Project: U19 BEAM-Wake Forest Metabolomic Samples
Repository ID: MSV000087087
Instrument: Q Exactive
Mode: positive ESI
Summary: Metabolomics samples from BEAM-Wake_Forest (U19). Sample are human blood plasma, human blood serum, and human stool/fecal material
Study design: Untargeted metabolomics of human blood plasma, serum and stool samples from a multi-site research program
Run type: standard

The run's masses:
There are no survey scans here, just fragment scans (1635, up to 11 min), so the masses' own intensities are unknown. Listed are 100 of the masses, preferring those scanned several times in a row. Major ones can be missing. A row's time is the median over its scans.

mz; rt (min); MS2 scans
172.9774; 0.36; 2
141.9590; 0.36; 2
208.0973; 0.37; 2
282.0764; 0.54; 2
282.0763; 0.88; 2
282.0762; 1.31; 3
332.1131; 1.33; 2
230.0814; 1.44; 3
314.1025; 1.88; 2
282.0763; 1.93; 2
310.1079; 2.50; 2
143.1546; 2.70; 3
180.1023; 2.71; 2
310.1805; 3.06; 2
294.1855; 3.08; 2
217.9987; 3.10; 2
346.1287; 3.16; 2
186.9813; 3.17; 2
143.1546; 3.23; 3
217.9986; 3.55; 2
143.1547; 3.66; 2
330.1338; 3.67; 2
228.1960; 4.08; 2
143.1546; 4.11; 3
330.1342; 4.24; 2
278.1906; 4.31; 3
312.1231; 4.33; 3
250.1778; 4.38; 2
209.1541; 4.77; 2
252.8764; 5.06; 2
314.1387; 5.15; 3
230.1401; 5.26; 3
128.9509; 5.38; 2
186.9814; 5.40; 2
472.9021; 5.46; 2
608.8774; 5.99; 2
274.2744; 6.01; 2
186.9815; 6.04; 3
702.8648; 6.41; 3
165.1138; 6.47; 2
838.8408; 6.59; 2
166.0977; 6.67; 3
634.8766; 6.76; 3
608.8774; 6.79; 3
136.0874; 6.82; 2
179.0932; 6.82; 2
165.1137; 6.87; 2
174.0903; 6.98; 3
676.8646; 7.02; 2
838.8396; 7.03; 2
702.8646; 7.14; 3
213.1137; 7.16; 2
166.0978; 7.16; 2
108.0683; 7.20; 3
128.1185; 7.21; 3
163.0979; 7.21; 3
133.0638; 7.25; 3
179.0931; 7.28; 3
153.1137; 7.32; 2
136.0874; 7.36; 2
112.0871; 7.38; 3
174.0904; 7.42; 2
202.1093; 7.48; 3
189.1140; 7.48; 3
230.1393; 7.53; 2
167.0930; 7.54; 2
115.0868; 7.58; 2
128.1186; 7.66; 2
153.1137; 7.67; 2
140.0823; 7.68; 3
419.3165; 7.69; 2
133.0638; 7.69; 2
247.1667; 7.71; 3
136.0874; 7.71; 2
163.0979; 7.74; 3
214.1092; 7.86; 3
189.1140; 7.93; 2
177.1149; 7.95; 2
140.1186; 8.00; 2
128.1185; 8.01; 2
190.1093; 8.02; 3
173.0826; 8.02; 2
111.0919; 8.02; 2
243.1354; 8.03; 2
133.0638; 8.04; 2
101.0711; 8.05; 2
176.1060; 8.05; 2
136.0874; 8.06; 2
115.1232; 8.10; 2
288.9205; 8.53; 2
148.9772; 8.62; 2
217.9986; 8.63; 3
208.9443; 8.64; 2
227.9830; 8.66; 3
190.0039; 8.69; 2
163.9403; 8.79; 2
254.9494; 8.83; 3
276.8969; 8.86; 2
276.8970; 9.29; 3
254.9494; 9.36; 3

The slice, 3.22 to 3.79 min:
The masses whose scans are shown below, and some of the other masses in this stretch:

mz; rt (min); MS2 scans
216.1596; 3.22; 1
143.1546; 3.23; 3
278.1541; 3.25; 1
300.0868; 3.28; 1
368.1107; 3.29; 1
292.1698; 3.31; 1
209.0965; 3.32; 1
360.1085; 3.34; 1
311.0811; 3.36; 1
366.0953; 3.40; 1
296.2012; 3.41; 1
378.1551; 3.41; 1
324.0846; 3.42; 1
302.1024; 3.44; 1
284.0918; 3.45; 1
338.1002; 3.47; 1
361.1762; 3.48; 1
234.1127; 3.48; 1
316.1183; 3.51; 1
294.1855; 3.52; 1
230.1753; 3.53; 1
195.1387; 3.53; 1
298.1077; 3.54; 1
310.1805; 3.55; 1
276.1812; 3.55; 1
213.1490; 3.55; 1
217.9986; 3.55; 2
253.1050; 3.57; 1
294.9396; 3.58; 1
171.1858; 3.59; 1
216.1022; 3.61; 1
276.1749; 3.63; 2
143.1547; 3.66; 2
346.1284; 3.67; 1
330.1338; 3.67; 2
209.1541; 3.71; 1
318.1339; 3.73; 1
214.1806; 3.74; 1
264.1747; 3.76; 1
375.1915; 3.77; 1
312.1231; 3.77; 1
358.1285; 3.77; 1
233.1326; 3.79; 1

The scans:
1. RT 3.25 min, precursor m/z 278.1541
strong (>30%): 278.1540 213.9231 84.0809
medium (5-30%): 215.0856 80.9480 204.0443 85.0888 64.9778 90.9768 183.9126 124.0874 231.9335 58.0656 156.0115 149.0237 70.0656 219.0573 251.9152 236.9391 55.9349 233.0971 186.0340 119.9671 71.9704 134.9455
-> Neutral losses: C2H7N to 233.0971.

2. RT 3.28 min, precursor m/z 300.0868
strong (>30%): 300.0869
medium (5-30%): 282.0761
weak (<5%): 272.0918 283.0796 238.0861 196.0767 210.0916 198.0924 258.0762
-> Composition C16H14NO5+; not identified further.
Peak assignments: 196.0767 C13H10NO+ loss of C3H4O4; 210.0916 C14H12NO+ loss of C2H2O4; 238.0861 C15H12NO2+ loss of CH2O3; 272.0918 C15H14NO4+ loss of CO; 282.0761 C16H12NO4+ loss of H2O; 300.0869 C16H14NO5+ (precursor)

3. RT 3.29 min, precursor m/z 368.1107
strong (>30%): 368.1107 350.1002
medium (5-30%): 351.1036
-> Likely formula C18H19NO6 ([M+Na]+, ion C18H19NNaO6+). This ion alone may not settle the call.
Peak assignments: 350.1002 C18H17NNaO5+ loss of H2O; 368.1107 C18H19NNaO6+ (precursor)

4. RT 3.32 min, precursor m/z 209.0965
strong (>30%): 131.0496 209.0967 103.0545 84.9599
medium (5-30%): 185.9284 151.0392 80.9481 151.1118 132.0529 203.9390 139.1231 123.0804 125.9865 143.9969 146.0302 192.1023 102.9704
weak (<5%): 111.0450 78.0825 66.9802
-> Likely formula C15H12O ([M+H]+, ion C15H13O+).
Possible structures for C15H12O [M+H]+ (probability): Chalcone, O=C(C=Cc1ccccc1)c1ccccc1, p=12%; O=C1CC(c2ccccc2)c2ccccc21, p=12%; 3,3-diphenylprop-1-en-1-one, O=C=CC(c1ccccc1)c1ccccc1, p=5%; not listed, p=71%
Peak assignments: 103.0545 C8H7+ loss of C7H6O; 131.0496 C9H7O+ loss of C6H6; 209.0967 C15H13O+ (precursor)

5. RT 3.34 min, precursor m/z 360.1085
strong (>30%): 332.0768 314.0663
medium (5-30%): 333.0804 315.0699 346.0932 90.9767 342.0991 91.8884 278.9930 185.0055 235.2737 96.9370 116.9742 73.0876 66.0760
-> Tentative formulas, best first: C18H18NO7+, score 0.86. The first would be C18H17NO7 as [M+H]+. If C18H18NO7+: fragment formulas: 346.0932 C17H16NO7+, 332.0768 C16H14NO7+, 314.0663 C16H12NO6+. Neutral losses: C2H4 to 332.0768, C2H6O to 314.0663.

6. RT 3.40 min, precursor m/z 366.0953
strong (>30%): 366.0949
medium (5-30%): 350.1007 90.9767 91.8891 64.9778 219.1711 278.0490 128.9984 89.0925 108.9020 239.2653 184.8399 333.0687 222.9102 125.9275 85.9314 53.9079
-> Best ion formula, uncertain: C18H17NNaO6+. A better scan would help confirm this.

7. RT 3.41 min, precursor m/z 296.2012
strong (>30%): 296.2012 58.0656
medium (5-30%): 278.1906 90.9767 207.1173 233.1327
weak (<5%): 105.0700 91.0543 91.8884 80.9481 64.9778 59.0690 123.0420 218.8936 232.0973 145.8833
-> Composition C20H26NO+; not identified further.
Peak assignments: 58.0656 C3H8N+; 91.0543 C7H7+; 105.0700 C8H9+ loss of C12H17NO; 207.1173 C16H15+ loss of C4H11NO; 233.1327 C18H17+; 278.1906 C20H24N+ loss of H2O; 296.2012 C20H26NO+ (precursor)

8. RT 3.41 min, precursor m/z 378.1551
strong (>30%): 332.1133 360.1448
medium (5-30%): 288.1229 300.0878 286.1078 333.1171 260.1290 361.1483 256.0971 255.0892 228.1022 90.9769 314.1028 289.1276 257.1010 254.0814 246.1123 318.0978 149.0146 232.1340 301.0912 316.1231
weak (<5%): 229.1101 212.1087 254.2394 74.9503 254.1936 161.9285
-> Likely formula C19H23NO7 ([M+H]+, ion C19H24NO7+).
Peak assignments: 228.1022 C14H14NO2+ loss of C5H10O5; 232.1340 C14H18NO2+ loss of C5H6O5; 246.1123 C14H16NO3+ loss of C5H8O4; 256.0971 C15H14NO3+ loss of C4H10O4; 260.1290 C15H18NO3+ loss of C4H6O4; 286.1078 C16H16NO4+ loss of C3H8O3; 288.1229 C16H18NO4+ loss of C3H6O3; 300.0878 C16H14NO5+; 314.1028 C17H16NO5+; 318.0978 C16H16NO6+ loss of C3H8O; 332.1133 C17H18NO6+ loss of C2H6O; 360.1448 C19H22NO6+ loss of H2O

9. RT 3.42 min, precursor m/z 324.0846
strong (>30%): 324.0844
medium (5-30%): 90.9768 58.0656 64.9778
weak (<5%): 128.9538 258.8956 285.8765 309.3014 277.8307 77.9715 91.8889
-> Composition C16H15NNaO5+; not identified further. This ion alone may not settle the call.

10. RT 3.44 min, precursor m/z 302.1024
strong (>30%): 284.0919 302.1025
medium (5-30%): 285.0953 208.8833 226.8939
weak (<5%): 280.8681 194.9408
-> Likely formula C16H15NO5 ([M+H]+, ion C16H16NO5+).
Peak assignments: 284.0919 C16H14NO4+ loss of H2O; 302.1025 C16H16NO5+ (precursor)

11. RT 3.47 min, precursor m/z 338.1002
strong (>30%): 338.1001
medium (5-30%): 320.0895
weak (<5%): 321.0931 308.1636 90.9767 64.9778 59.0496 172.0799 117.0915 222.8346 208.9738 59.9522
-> Likely formula C17H17NO5 ([M+Na]+, ion C17H17NNaO5+). This ion alone may not settle the call.
Peak assignments: 59.0496 C3H7O+; 320.0895 C17H15NNaO4+ loss of H2O; 338.1001 C17H17NNaO5+ (precursor)

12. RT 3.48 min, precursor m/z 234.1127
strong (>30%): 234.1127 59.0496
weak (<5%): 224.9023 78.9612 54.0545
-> Composition C13H16NO3+; not identified further.
Peak assignments: 59.0496 C3H7O+ loss of C10H9NO2; 234.1127 C13H16NO3+ (precursor)

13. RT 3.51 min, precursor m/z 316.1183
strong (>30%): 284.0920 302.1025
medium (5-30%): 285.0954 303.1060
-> Elutes with scan 11, and the two masses fit one molecule, C17H17NO5, as [M+Na]+ there and [M+H]+ here. The ion is then C17H18NO5+.
Peak assignments: 284.0920 C16H14NO4+ loss of CH4O; 302.1025 C16H16NO5+ loss of CH2

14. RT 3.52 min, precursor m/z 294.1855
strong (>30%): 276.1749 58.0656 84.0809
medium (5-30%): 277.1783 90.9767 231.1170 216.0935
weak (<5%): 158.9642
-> Tentatively E-10-Hydroxyamitriptyline, CN(C)CCC=C1c2ccccc2CC(O)c2ccccc21 or a related isomer (C20H23NO, [M+H]+). Likely class: Dibenzocycloheptenes.
Possible structures for C20H23NO [M+H]+ (probability): E-10-Hydroxyamitriptyline, CN(C)CCC=C1c2ccccc2CC(O)c2ccccc21, p=41%; CN(C)CCCC1(O)c2ccccc2C=Cc2ccccc21, p=5%; not listed, p=54%
Peak assignments: 58.0656 C3H8N+; 84.0809 C5H10N+; 231.1170 C18H15+; 276.1749 C20H22N+ loss of H2O

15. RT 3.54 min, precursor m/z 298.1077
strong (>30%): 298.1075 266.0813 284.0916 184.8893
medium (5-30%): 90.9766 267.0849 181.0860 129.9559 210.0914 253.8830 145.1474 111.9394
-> Likely formula C17H15NO4 ([M+H]+, ion C17H16NO4+).
Peak assignments: 210.0914 C14H12NO+ loss of C3H4O3; 266.0813 C16H12NO3+ loss of CH4O; 284.0916 C16H14NO4+ loss of CH2; 298.1075 C17H16NO4+ (precursor)

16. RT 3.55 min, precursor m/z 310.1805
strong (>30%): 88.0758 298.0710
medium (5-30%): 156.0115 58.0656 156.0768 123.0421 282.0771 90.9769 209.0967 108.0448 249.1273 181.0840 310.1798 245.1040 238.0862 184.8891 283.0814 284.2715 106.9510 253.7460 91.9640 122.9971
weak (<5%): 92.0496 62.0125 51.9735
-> Best ion formula, uncertain: C20H24NO2+. This ion alone may not settle the call.

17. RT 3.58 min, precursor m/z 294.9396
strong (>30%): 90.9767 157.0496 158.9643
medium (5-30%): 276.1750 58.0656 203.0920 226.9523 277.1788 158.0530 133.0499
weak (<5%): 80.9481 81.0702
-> No annotation.

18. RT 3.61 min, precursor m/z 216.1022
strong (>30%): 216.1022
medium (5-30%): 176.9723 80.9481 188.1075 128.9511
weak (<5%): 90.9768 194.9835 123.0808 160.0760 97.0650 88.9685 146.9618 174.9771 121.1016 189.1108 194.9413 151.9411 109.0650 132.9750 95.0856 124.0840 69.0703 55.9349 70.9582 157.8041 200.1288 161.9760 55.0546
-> Best ion formula, uncertain: C13H14NO2+. This ion alone may not settle the call.

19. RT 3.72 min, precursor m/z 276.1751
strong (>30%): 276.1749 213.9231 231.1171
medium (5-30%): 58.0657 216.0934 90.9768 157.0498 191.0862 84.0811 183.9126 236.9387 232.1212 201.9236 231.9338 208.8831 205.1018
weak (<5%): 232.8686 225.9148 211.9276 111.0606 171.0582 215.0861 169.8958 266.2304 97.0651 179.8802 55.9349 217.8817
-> Composition C20H22N+; not identified further.

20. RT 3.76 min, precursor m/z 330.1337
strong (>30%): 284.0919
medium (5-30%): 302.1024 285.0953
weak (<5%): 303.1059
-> Likely formula C18H19NO5 ([M+H]+, ion C18H20NO5+).
Peak assignments: 284.0919 C16H14NO4+ loss of C2H6O; 302.1024 C16H16NO5+ loss of C2H4

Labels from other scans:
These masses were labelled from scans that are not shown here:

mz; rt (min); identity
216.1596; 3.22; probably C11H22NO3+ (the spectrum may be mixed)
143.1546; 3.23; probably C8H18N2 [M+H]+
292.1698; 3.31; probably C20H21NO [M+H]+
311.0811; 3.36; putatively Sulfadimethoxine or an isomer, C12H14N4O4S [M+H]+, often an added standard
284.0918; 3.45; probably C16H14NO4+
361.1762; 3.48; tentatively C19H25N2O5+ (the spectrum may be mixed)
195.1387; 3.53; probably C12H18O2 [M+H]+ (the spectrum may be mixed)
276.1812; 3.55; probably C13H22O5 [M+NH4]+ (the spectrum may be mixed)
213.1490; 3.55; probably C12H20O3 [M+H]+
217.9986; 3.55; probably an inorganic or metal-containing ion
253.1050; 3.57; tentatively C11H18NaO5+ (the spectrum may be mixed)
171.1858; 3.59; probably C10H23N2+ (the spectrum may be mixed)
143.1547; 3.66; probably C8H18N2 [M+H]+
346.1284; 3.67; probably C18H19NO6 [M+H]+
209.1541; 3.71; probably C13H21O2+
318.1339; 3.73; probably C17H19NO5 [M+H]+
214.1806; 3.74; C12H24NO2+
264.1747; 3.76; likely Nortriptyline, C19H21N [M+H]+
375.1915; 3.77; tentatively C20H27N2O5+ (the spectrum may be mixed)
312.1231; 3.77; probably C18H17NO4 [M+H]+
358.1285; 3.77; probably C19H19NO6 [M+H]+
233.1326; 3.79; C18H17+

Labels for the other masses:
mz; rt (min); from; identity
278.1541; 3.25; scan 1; unknown
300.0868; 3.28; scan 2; C16H14NO5+
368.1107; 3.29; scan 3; probably C18H19NO6 [M+Na]+
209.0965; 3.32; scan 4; probably C15H12O [M+H]+
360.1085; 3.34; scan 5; unknown
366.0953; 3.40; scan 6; tentatively C18H17NNaO6+
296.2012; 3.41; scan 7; C20H26NO+
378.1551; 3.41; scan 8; probably C19H23NO7 [M+H]+
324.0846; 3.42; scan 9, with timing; probably [M+Na]+ of the molecule that gives 302.1024 (C16H15NO5)
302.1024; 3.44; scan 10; probably C16H15NO5 [M+H]+
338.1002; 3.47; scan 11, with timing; probably [M+Na]+ of the molecule that gives 316.1183 (C17H17NO5)
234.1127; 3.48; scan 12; C13H16NO3+
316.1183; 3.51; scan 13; probably C17H17NO5 [M+H]+
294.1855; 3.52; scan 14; tentatively E-10-Hydroxyamitriptyline or an isomer, C20H23NO [M+H]+
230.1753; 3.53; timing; probably [M+NH4]+ of the molecule that gives 213.1490 (C12H20O3)
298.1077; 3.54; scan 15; probably C17H15NO4 [M+H]+
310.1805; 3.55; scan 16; tentatively C20H24NO2+
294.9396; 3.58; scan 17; unknown
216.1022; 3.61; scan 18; tentatively C13H14NO2+
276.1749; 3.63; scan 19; probably C20H22N+
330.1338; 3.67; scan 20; probably C18H19NO5 [M+H]+

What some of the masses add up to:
- At 3.44 min, 2 masses probably come from one molecule, C16H15NO5: 302.1024 [M+H]+ and 324.0846 [M+Na]+.
- At 3.51 min, 2 masses probably come from one molecule, C17H17NO5: 316.1183 [M+H]+ and 338.1002 [M+Na]+.
- At 3.55 min, 2 masses probably come from one molecule, C12H20O3: 213.1490 [M+H]+ and 230.1753 [M+NH4]+.